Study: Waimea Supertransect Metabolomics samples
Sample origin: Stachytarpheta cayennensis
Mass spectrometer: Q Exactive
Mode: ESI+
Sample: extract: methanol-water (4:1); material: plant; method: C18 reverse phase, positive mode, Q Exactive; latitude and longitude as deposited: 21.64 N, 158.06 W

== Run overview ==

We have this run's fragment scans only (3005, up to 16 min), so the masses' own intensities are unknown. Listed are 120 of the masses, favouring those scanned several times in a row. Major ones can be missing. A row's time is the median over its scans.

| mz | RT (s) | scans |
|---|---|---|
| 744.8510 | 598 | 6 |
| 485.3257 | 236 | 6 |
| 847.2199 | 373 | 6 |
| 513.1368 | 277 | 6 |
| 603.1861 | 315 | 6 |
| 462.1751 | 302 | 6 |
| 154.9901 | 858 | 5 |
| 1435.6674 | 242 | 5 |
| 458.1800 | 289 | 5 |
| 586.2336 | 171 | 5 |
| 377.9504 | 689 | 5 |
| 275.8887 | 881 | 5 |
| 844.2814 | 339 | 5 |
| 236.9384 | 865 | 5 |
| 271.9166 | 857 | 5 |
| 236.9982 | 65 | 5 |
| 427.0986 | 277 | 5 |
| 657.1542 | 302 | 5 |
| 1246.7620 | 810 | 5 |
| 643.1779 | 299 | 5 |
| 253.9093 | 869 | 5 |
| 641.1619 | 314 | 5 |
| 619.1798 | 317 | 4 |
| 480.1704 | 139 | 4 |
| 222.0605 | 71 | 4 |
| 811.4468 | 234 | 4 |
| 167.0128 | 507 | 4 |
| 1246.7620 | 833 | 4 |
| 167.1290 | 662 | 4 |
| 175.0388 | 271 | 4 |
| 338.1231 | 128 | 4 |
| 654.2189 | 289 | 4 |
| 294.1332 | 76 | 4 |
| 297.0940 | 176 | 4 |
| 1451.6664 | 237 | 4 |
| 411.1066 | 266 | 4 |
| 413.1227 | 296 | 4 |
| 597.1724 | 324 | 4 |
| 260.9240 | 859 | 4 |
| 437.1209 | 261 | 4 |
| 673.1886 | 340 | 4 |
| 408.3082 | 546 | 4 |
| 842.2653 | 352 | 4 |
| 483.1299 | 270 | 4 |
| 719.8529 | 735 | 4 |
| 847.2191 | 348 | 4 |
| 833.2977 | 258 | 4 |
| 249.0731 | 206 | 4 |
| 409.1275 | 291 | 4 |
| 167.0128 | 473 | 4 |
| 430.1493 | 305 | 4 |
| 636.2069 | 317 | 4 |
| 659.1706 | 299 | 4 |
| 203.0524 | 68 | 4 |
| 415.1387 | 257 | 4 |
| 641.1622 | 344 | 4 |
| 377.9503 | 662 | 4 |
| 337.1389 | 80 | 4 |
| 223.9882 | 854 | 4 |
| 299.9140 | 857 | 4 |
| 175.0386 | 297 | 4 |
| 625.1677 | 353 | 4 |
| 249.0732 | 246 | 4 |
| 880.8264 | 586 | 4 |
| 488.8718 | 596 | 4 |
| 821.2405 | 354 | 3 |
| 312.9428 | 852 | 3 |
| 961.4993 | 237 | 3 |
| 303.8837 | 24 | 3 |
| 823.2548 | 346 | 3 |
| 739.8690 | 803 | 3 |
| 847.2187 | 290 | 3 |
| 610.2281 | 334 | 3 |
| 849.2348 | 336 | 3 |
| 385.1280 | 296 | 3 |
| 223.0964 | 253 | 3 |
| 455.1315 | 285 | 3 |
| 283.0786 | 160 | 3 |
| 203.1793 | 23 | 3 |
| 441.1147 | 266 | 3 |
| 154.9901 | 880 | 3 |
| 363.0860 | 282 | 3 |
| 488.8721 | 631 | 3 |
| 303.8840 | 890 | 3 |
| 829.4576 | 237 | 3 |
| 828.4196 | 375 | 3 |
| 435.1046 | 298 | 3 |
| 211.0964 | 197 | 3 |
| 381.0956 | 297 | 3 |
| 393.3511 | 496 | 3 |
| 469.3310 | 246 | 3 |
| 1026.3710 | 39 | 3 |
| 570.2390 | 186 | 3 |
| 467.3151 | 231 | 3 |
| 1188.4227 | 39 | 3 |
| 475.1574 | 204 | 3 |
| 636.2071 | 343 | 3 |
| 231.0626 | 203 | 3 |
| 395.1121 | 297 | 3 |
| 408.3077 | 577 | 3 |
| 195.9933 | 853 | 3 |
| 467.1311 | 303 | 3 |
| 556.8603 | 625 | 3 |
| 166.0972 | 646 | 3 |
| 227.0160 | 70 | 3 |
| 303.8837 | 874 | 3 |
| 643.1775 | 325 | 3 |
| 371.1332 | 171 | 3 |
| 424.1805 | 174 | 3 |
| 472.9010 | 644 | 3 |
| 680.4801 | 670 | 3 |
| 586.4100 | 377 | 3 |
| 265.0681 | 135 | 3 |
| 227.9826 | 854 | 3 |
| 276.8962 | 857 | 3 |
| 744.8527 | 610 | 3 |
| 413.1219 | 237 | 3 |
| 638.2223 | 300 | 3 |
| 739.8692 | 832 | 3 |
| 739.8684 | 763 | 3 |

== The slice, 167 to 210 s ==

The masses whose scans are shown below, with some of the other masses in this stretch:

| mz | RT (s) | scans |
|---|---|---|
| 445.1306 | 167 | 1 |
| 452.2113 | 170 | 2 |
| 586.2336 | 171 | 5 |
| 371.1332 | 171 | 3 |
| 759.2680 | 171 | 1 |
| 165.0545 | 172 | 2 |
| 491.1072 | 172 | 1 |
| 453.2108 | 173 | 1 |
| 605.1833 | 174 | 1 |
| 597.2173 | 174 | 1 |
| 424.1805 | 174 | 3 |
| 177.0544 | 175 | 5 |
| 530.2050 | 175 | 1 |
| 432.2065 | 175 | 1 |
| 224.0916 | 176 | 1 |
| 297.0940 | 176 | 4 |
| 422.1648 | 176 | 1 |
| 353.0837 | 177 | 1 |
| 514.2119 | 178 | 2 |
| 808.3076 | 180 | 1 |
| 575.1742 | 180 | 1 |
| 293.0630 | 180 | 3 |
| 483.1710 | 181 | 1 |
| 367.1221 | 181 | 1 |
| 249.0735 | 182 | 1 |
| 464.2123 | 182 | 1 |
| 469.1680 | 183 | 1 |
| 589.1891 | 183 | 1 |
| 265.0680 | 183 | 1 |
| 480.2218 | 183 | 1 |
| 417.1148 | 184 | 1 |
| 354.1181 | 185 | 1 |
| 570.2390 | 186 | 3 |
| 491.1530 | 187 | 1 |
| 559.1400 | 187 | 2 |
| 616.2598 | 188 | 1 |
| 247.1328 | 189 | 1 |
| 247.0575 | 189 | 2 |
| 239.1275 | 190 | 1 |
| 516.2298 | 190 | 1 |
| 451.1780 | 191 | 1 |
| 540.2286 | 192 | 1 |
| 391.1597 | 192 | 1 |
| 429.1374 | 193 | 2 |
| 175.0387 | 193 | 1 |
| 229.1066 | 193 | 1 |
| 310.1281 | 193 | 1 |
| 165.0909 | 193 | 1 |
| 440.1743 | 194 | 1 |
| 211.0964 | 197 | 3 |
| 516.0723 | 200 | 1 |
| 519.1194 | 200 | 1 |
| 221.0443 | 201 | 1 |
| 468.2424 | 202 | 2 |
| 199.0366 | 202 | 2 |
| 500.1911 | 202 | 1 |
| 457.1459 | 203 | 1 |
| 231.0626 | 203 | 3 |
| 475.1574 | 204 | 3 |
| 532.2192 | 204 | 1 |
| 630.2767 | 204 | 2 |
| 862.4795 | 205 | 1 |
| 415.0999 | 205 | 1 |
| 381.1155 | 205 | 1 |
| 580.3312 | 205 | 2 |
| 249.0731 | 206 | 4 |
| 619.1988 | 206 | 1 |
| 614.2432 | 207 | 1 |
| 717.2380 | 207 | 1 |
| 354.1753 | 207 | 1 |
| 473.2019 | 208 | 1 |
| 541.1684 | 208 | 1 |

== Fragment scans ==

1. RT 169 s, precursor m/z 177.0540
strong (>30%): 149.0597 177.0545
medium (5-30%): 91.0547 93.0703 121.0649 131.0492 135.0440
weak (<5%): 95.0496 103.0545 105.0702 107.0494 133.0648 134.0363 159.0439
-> Ion formula C10H9O3+; adduct and structure open. Confidence 1.00. Likely class: Benzofurans.
Peak assignments: 91.0547 C7H7+ (C3H2O3 lost); 93.0703 C7H9+ (C3O3 lost); 95.0496 C6H7O+ (C4H2O2 lost); 121.0649 C8H9O+ (C2O2 lost); 131.0492 C9H7O+ (CH2O2 lost); 135.0440 C8H7O2+ (C2H2O lost); 149.0597 C9H9O2+ (CO lost); 159.0439 C10H7O2+ (H2O lost); 177.0545 C10H9O3+ precursor

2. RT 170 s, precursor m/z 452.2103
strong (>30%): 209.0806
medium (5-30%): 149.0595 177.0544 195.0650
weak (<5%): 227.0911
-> [M+NH4]+ of C19H30O11; a weak lead is 7-O-Ethylmorroniside, CCOC1CC2C(C(=O)OC)=COC(OC3OC(CO)C(O)C(O)C3O)C2C(C)O1 or something close to it. Confidence 0.51. Likely class: Prenol lipids.
Peak assignments: 149.0595 C9H9O2+; 177.0544 C10H9O3+; 195.0650 C10H11O4+; 209.0806 C11H13O4+
Chance of each structure for C19H30O11 [M+NH4]+: 7-O-Ethylmorroniside, CCOC1CC2C(C(=O)OC)=COC(OC3OC(CO)C(O)C(O)C3O)C2C(C)O1 (0.36); Secologanin dimethyl acetal, C=CC1C(OC2OC(CO)C(O)C(O)C2O)OC=C(C(=O)OC)C1CC(OC)OC (0.04); CCOC1CC(C)(O)C2C(OC3OC(CO)C(O)C(O)C3O)OC=C(C(=O)OC)C12 (in silico) (0.04); CCOC1(C)CC(O)C2C(C(=O)OC)=COC(OC3OC(CO)C(O)C(O)C3O)C21 (in silico) (0.03); not listed (0.53)

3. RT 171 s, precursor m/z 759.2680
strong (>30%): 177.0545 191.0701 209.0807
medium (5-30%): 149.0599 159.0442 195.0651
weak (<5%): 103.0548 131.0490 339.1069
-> Ranked ion formulas (unconfirmed): C34H47O19+, score 0.37.

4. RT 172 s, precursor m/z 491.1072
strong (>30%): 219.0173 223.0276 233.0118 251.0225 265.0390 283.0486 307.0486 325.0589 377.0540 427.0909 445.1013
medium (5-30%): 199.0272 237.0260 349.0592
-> Likely metal adduct ion. Confidence 0.52.

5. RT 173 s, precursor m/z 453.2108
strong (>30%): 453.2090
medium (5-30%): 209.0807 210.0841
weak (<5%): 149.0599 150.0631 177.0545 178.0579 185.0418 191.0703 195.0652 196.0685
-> Best ion formula, uncertain: C21H34NaO9+. Another ion of the same compound would help confirm this.

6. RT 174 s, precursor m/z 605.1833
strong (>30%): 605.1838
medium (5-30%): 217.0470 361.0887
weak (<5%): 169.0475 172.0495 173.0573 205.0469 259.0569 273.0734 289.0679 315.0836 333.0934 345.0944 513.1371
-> Likely formula C27H34O14 ([M+Na]+, ion C27H34NaO14+). Confidence 0.72.
Peak assignments: 173.0573 C9H10NaO2+; 205.0469 C9H10NaO4+; 217.0470 C10H10NaO4+; 289.0679 C13H14NaO6+; 345.0944 C16H18NaO7+; 361.0887 C16H18NaO8+; 513.1371 C24H26NaO11+ (C3H8O3 lost); 605.1838 C27H34NaO14+ precursor

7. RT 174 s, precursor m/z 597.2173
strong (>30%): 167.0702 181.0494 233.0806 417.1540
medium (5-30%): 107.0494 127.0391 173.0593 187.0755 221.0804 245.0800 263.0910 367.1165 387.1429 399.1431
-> [M+H]+ of C28H36O14; a weak lead is COc1cc(C(=O)C2COC(c3cc(OC)c(OC4OC(CO)C(O)C(O)C4O)c(OC)c3)C2CO)cc(OC)c1O or something close to it. Confidence 0.51. Likely class: Lignan glycosides.
Peak assignments: 107.0494 C7H7O+; 127.0391 C6H7O3+; 167.0702 C9H11O3+; 173.0593 C11H9O2+; 181.0494 C9H9O4+; 187.0755 C12H11O2+; 221.0804 C12H13O4+; 233.0806 C13H13O4+; 263.0910 C14H15O5+; 399.1431 C22H23O7+; 417.1540 C22H25O8+

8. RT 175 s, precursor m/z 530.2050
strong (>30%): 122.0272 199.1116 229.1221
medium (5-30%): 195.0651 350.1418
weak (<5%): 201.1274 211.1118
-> Likely formula C24H35NO10S ([M+H]+, ion C24H36NO10S+). Confidence 0.86. Likely class: Organooxygen compounds.
Peak assignments: 122.0272 C3H8NO2S+; 195.0651 C10H11O4+; 199.1116 C14H15O+; 229.1221 C15H17O2+; 350.1418 C18H24NO4S+

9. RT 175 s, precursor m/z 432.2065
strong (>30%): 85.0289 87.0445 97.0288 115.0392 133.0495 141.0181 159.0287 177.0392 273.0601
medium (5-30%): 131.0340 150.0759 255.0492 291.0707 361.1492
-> Likely formula C16H30O12 ([M+NH4]+, ion C16H34NO12+). Confidence 0.74.
Peak assignments: 85.0289 C4H5O2+; 87.0445 C4H7O2+; 97.0288 C5H5O2+; 115.0392 C5H7O3+; 131.0340 C5H7O4+; 133.0495 C5H9O4+; 141.0181 C6H5O4+; 150.0759 C5H12NO4+; 159.0287 C6H7O5+; 177.0392 C6H9O6+; 361.1492 C16H25O9+

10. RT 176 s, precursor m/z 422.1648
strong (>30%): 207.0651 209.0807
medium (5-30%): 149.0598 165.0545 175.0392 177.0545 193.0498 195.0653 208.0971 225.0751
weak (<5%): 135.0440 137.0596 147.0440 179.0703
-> [M+NH4]+ of C17H24O11; a weak lead is Feretoside, COC(=O)C1=COC(OC2OC(CO)C(O)C(O)C2O)C2C(CO)=CC(O)C12 or something close to it. Confidence 0.55.
Peak assignments: 149.0598 C9H9O2+; 165.0545 C9H9O3+; 175.0392 C10H7O3+; 177.0545 C10H9O3+; 193.0498 C10H9O4+; 195.0653 C10H11O4+; 207.0651 C11H11O4+; 208.0971 C11H14NO3+; 209.0807 C11H13O4+

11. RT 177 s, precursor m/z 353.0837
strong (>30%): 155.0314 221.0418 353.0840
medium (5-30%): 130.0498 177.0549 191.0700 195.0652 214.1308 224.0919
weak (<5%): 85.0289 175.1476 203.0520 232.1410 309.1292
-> Likely formula C14H18O9 ([M+Na]+, ion C14H18NaO9+). Confidence 0.97.
Peak assignments: 85.0289 C4H5O2+; 155.0314 C5H8NaO4+; 177.0549 C10H9O3+; 191.0700 C11H11O3+; 195.0652 C10H11O4+; 203.0520 C6H12NaO6+; 221.0418 C9H10NaO5+; 353.0840 C14H18NaO9+ precursor

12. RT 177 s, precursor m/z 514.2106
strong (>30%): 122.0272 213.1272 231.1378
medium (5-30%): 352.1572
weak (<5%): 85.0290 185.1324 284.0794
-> Likely formula C24H35NO9S ([M+H]+, ion C24H36NO9S+). Confidence 0.86.
Peak assignments: 122.0272 C3H8NO2S+; 185.1324 C14H17+; 213.1272 C15H17O+; 231.1378 C15H19O2+; 352.1572 C18H26NO4S+

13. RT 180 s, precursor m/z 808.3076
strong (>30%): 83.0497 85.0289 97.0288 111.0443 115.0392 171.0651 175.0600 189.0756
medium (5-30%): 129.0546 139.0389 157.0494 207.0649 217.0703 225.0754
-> Best ion formula, uncertain: C31H54NO23+. Confidence 0.70.
Peak assignments: 83.0497 C5H7O+; 85.0289 C4H5O2+; 97.0288 C5H5O2+; 111.0443 C6H7O2+; 115.0392 C5H7O3+; 129.0546 C6H9O3+; 139.0389 C7H7O3+; 157.0494 C7H9O4+; 171.0651 C8H11O4+; 175.0600 C7H11O5+; 189.0756 C8H13O5+; 207.0649 C11H11O4+; 217.0703 C9H13O6+; 225.0754 C11H13O5+

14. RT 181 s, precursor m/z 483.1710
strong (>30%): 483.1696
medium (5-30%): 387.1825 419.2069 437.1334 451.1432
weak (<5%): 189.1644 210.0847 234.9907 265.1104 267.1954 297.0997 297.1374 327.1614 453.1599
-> Unassigned.

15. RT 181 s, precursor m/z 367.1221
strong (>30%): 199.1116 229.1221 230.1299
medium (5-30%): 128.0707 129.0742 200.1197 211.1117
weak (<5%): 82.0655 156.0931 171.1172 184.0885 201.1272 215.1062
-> Ranked ion formulas (unconfirmed): C19H19N4O2S+, score 0.53. If right, neutral C19H18N4O2S, [M+H]+. If C19H19N4O2S+: fragment formulas: 230.1299 C13H16N3O+, 229.1221 C15H17O2+, 211.1117 C15H15O+, 199.1116 C14H15O+, 128.0707 C6H10NO2+.

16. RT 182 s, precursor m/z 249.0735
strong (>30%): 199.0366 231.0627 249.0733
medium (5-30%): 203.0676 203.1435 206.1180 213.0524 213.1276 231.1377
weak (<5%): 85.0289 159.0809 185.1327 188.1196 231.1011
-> Tentatively Genipin, COC(=O)C1=COC(O)C2C(CO)=CCC12 (C11H14O5, [M+Na]+). Confidence 0.56. Likely class: Prenol lipids.
Peak assignments: 203.0676 C10H12NaO3+ (CH2O2 lost); 231.0627 C11H12NaO4+ (H2O lost); 249.0733 C11H14NaO5+ precursor
Chance of each structure for C11H14O5 [M+Na]+: Genipin, COC(=O)C1=COC(O)C2C(CO)=CCC12 (0.56); COC(=O)C1=C2CCC(C)=C2C(O)OC1O (0.07); not listed (0.37)

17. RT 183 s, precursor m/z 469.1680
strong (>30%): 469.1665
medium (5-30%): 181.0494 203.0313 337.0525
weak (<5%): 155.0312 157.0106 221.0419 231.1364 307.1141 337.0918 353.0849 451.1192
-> Likely formula C20H30O11 ([M+Na]+, ion C20H30NaO11+). Confidence 0.93. Likely class: Organooxygen compounds. Another ion of the same compound would help confirm this.
Peak assignments: 155.0312 C5H8NaO4+; 157.0106 C4H6NaO5+; 181.0494 C9H9O4+; 203.0313 C9H8NaO4+; 221.0419 C9H10NaO5+; 231.1364 C13H20NaO2+; 337.0525 C13H14NaO9+; 353.0849 C14H18NaO9+; 469.1665 C20H30NaO11+ precursor

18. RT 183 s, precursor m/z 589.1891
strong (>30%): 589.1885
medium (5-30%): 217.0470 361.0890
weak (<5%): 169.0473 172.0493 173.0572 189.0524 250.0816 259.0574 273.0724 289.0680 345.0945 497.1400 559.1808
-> Likely formula C27H34O13 ([M+Na]+, ion C27H34NaO13+). Confidence 0.79.
Peak assignments: 173.0572 C9H10NaO2+; 217.0470 C10H10NaO4+; 259.0574 C12H12NaO5+; 289.0680 C13H14NaO6+; 345.0945 C16H18NaO7+; 361.0890 C16H18NaO8+; 559.1808 C26H32NaO12+ (CH2O lost); 589.1885 C27H34NaO13+ precursor

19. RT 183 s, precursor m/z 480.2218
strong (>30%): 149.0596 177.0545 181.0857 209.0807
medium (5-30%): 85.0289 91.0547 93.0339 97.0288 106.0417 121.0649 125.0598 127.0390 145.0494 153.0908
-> Best ion formula, uncertain: C24H34NO9+. Confidence 0.70.
Peak assignments: 85.0289 C4H5O2+; 91.0547 C7H7+; 93.0339 C6H5O+; 97.0288 C5H5O2+; 121.0649 C8H9O+; 125.0598 C7H9O2+; 127.0390 C6H7O3+; 145.0494 C6H9O4+; 149.0596 C9H9O2+; 153.0908 C9H13O2+; 177.0545 C10H9O3+; 181.0857 C10H13O3+; 209.0807 C11H13O4+

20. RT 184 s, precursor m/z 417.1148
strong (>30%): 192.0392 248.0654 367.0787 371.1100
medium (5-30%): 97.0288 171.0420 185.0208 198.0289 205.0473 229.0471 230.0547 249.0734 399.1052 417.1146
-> Likely formula C19H22O9 ([M+Na]+, ion C19H22NaO9+). Confidence 0.86.
Peak assignments: 97.0288 C5H5O2+; 171.0420 C9H8NaO2+; 185.0208 C9H6NaO3+; 192.0392 C8H9NaO4+•; 198.0289 C10H7NaO3+•; 205.0473 C9H10NaO4+; 229.0471 C11H10NaO4+; 230.0547 C11H11NaO4+•; 248.0654 C11H13NaO5+•; 249.0734 C11H14NaO5+; 371.1100 C18H20NaO7+ (CH2O2 lost); 399.1052 C19H20NaO8+ (H2O lost); 417.1146 C19H22NaO9+ precursor

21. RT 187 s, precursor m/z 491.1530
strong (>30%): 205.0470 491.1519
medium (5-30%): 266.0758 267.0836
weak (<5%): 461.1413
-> Likely formula C22H28O11 ([M+Na]+, ion C22H28NaO11+). Confidence 0.98.
Peak assignments: 205.0470 C9H10NaO4+; 266.0758 C11H15NaO6+•; 267.0836 C11H16NaO6+; 491.1519 C22H28NaO11+ precursor
Chance of each structure for C22H28O11 [M+Na]+: COc1cc(C(=O)C(CO)Oc2c(OC)cc(C(O)C(O)CO)cc2OC)cc(OC)c1O (in silico) (0.19); not listed (0.81)

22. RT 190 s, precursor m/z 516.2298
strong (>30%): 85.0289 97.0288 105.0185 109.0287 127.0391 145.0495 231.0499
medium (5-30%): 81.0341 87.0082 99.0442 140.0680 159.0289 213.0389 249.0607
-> Likely formula C20H34O14 ([M+NH4]+, ion C20H38NO14+). Confidence 0.99.
Peak assignments: 81.0341 C5H5O+; 85.0289 C4H5O2+; 87.0082 C3H3O3+; 97.0288 C5H5O2+; 99.0442 C5H7O2+; 105.0185 C3H5O4+; 109.0287 C6H5O2+; 127.0391 C6H7O3+; 145.0495 C6H9O4+; 159.0289 C6H7O5+; 213.0389 C9H9O6+; 231.0499 C9H11O7+; 249.0607 C9H13O8+

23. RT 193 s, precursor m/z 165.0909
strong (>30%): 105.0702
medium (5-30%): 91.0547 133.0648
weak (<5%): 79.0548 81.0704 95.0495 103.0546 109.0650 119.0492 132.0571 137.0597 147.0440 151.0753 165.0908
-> Ion formula C10H13O2+; adduct and structure open. Confidence 1.00.
Peak assignments: 79.0548 C6H7+ (C4H6O2 lost); 81.0704 C6H9+ (C4H4O2 lost); 91.0547 C7H7+ (C3H6O2 lost); 105.0702 C8H9+ (C2H4O2 lost); 133.0648 C9H9O+ (CH4O lost); 137.0597 C8H9O2+ (C2H4 lost); 165.0908 C10H13O2+ precursor

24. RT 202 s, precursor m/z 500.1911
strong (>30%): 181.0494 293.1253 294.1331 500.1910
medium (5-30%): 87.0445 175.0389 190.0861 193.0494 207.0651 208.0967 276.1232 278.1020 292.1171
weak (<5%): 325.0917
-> Level 4: C26H30NO9+.
Peak assignments: 87.0445 C4H7O2+; 175.0389 C10H7O3+; 181.0494 C9H9O4+; 190.0861 C11H12NO2+; 193.0494 C10H9O4+; 207.0651 C11H11O4+; 208.0967 C11H14NO3+; 276.1232 C15H18NO4+; 278.1020 C14H16NO5+; 293.1253 C15H19NO5+•; 294.1331 C15H20NO5+; 500.1910 C26H30NO9+ precursor

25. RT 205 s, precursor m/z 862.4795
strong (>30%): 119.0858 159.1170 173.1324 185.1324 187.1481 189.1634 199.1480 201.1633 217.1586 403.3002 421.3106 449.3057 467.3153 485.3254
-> [M+NH4]+ of C42H68O17; a weak lead is CC1(C)CCC2(C(=O)OC3OC(COC4OC(CO)C(O)C(O)C4O)C(O)C(O)C3O)CCC3(C)C(=CCC4C5(C)CC(O)C(O)C(C)(CO)C5C(O)CC43C)C2C1O or something close to it. Confidence 0.51.
Peak assignments: 119.0858 C9H11+; 159.1170 C12H15+; 173.1324 C13H17+; 185.1324 C14H17+; 187.1481 C14H19+; 189.1634 C14H21+; 199.1480 C15H19+; 201.1633 C15H21+; 217.1586 C15H21O+; 403.3002 C29H39O+; 421.3106 C29H41O2+; 449.3057 C30H41O3+; 467.3153 C30H43O4+; 485.3254 C30H45O5+
Chance of each structure for C42H68O17 [M+NH4]+: CC1(C)CCC2(C(=O)OC3OC(COC4OC(CO)C(O)C(O)C4O)C(O)C(O)C3O)CCC3(C)C(=CCC4C5(C)CC(O)C(O)C(C)(CO)C5C(O)CC43C)C2C1O (0.09); CC1(C)CCC2(C(=O)O)C(O)CC3(C)C(=CCC4C5(C)CC(O)C(OC6OC(CO)C(O)C(O)C6OC6OC(CO)C(O)C(O)C6O)C(CO)(CO)C5CCC43C)C2C1 (0.03); not listed (0.88)

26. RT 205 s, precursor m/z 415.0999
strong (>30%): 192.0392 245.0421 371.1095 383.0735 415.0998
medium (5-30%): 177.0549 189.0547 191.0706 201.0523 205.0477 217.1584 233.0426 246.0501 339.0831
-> Likely formula C19H20O9 ([M+Na]+, ion C19H20NaO9+). Confidence 0.96.
Peak assignments: 177.0549 C10H9O3+; 189.0547 C11H9O3+; 191.0706 C11H11O3+; 192.0392 C8H9NaO4+•; 201.0523 C10H10NaO3+; 205.0477 C9H10NaO4+; 233.0426 C10H10NaO5+; 245.0421 C11H10NaO5+; 246.0501 C11H11NaO5+•; 371.1095 C18H20NaO7+ (CO2 lost); 383.0735 C18H16NaO8+ (CH4O lost); 415.0998 C19H20NaO9+ precursor

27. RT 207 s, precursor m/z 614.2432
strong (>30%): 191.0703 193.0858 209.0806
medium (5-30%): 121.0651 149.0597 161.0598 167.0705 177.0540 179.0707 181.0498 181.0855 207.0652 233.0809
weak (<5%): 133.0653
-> Likely formula C28H36O14 ([M+NH4]+, ion C28H40NO14+). Confidence 0.95.
Peak assignments: 121.0651 C8H9O+; 133.0653 C9H9O+; 149.0597 C9H9O2+; 161.0598 C10H9O2+; 167.0705 C9H11O3+; 177.0540 C10H9O3+; 179.0707 C10H11O3+; 181.0498 C9H9O4+; 181.0855 C10H13O3+; 191.0703 C11H11O3+; 193.0858 C11H13O3+; 207.0652 C11H11O4+; 209.0806 C11H13O4+; 233.0809 C13H13O4+

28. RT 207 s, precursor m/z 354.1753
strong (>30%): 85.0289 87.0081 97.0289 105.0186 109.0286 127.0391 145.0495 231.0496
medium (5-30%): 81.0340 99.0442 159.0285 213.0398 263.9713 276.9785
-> Likely formula C14H24O9 ([M+NH4]+, ion C14H28NO9+). Confidence 0.99. Likely class: Fatty Acyls.
Peak assignments: 81.0340 C5H5O+; 85.0289 C4H5O2+; 87.0081 C3H3O3+; 97.0289 C5H5O2+; 99.0442 C5H7O2+; 105.0186 C3H5O4+; 109.0286 C6H5O2+; 127.0391 C6H7O3+; 145.0495 C6H9O4+; 159.0285 C6H7O5+
Chance of each structure for C14H24O9 [M+NH4]+: CC(C)CCOC1OC(COC(=O)CC(=O)O)C(O)C(O)C1O (in silico) (0.07); CCCCCOC1OC(COC(=O)CC(=O)O)C(O)C(O)C1O (in silico) (0.05); not listed (0.88)

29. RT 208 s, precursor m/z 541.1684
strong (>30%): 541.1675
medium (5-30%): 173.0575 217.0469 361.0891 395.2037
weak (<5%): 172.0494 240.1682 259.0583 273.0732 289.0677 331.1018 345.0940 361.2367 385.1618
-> Likely formula C26H30O11 ([M+Na]+, ion C26H30NaO11+). Confidence 0.93.
Peak assignments: 173.0575 C9H10NaO2+; 217.0469 C10H10NaO4+; 259.0583 C12H12NaO5+; 273.0732 C13H14NaO5+; 345.0940 C16H18NaO7+; 361.0891 C16H18NaO8+; 385.1618 C20H26NaO6+; 541.1675 C26H30NaO11+ precursor

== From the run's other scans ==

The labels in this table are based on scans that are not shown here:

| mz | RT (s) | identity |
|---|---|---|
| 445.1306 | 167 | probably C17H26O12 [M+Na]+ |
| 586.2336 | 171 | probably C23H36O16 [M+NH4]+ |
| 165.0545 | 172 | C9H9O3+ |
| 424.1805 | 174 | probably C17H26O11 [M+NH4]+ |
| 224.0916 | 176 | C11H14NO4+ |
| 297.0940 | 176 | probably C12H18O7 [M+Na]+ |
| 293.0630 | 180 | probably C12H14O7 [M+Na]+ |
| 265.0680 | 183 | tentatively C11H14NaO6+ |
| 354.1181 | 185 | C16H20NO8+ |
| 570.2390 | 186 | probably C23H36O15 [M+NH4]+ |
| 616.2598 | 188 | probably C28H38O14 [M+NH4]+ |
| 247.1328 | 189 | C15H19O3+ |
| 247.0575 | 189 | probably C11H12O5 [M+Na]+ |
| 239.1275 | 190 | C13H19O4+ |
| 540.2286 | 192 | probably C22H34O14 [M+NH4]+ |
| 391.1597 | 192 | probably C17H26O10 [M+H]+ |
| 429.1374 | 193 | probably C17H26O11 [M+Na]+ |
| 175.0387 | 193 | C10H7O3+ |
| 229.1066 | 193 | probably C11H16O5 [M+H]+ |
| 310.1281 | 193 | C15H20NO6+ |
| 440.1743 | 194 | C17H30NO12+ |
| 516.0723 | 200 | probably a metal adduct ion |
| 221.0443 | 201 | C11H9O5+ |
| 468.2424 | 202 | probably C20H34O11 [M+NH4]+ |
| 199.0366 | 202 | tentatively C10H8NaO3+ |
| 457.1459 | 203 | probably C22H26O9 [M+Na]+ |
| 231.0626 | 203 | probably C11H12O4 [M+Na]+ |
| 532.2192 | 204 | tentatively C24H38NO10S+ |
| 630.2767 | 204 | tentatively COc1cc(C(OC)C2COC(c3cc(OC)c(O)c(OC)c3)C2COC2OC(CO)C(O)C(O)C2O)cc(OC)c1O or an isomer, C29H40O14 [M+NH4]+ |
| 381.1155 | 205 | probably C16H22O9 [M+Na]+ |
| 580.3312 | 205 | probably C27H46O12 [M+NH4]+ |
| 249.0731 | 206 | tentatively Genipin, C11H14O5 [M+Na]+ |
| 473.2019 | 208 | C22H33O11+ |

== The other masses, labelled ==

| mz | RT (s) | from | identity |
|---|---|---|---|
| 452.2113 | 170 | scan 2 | tentatively 7-O-Ethylmorroniside or an isomer, C19H30O11 [M+NH4]+ |
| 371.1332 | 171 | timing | probably [M+H-2H2O]+ of the molecule that gives 424.1805 (C17H26O11) |
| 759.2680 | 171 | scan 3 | unknown |
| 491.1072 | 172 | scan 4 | probably a metal adduct ion |
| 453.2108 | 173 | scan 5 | tentatively C21H34NaO9+ |
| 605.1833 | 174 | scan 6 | probably C27H34O14 [M+Na]+ |
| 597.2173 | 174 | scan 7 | tentatively COc1cc(C(=O)C2COC(c3cc(OC)c(OC4OC(CO)C(O)C(O)C4O)c(OC)c3)C2CO)cc(OC)c1O or an isomer, C28H36O14 [M+H]+ |
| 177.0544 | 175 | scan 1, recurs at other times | C10H9O3+ (perhaps background, or a peak's tail) |
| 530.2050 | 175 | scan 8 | probably C24H35NO10S [M+H]+ |
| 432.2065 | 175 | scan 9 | probably C16H30O12 [M+NH4]+ |
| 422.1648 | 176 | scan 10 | tentatively Feretoside or an isomer, C17H24O11 [M+NH4]+ |
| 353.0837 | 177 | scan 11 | probably C14H18O9 [M+Na]+ |
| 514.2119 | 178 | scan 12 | probably C24H35NO9S [M+H]+ |
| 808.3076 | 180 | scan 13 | tentatively C31H54NO23+ |
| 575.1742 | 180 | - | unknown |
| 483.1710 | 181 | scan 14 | unknown |
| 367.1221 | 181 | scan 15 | unknown |
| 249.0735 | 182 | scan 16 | tentatively Genipin, C11H14O5 [M+Na]+ |
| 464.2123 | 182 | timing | probably [M+NH4]+ of the molecule that gives 469.1680 (C20H30O11) |
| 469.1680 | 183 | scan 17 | probably C20H30O11 [M+Na]+ |
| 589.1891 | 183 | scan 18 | probably C27H34O13 [M+Na]+ |
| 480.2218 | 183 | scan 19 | tentatively C24H34NO9+ |
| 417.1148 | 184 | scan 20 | probably C19H22O9 [M+Na]+ |
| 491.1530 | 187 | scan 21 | probably C22H28O11 [M+Na]+ |
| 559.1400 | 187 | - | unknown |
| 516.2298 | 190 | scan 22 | probably C20H34O14 [M+NH4]+ |
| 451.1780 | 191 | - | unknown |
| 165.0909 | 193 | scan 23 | C10H13O2+ |
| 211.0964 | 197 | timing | probably [M+H-H2O]+ of the molecule that gives 229.1066 (C11H16O5) |
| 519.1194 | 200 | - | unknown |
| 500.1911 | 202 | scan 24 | C26H30NO9+ |
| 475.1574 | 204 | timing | probably [2M+Na]+ of the molecule that gives 249.0731 (tentatively Genipin) |
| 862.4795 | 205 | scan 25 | tentatively CC1(C)CCC2(C(=O)OC3OC(COC4OC(CO)C(O)C(O)C4O)C(O)C(O)C3O)CCC3(C)C(=CCC4C5(C)CC(O)C(O)C(C)(CO)C5C(O)CC43C)C2C1O or an isomer, C42H68O17 [M+NH4]+ |
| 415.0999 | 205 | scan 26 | probably C19H20O9 [M+Na]+ |
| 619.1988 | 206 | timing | probably [M+Na]+ of the molecule that gives 614.2432 (C28H36O14) |
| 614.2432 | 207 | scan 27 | probably C28H36O14 [M+NH4]+ |
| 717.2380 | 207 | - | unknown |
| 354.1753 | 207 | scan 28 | probably C14H24O9 [M+NH4]+ |
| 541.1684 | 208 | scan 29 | probably C26H30O11 [M+Na]+ |

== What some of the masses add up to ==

- At 174 s, 2 masses probably come from one molecule, C17H26O11: 424.1805 [M+NH4]+ and 371.1332 [M+H-2H2O]+.
- At 183 s, 2 masses probably come from one molecule, C20H30O11: 469.1680 [M+Na]+ and 464.2123 [M+NH4]+.
- At 193 s, 2 masses probably come from one molecule, C11H16O5: 229.1066 [M+H]+ and 211.0964 [M+H-H2O]+.
- At 206 s, 2 masses probably come from one molecule, tentatively Genipin (C11H14O5): 249.0731 [M+Na]+ and 475.1574 [2M+Na]+.
- At 207 s, 2 masses probably come from one molecule, C28H36O14: 614.2432 [M+NH4]+ and 619.1988 [M+Na]+.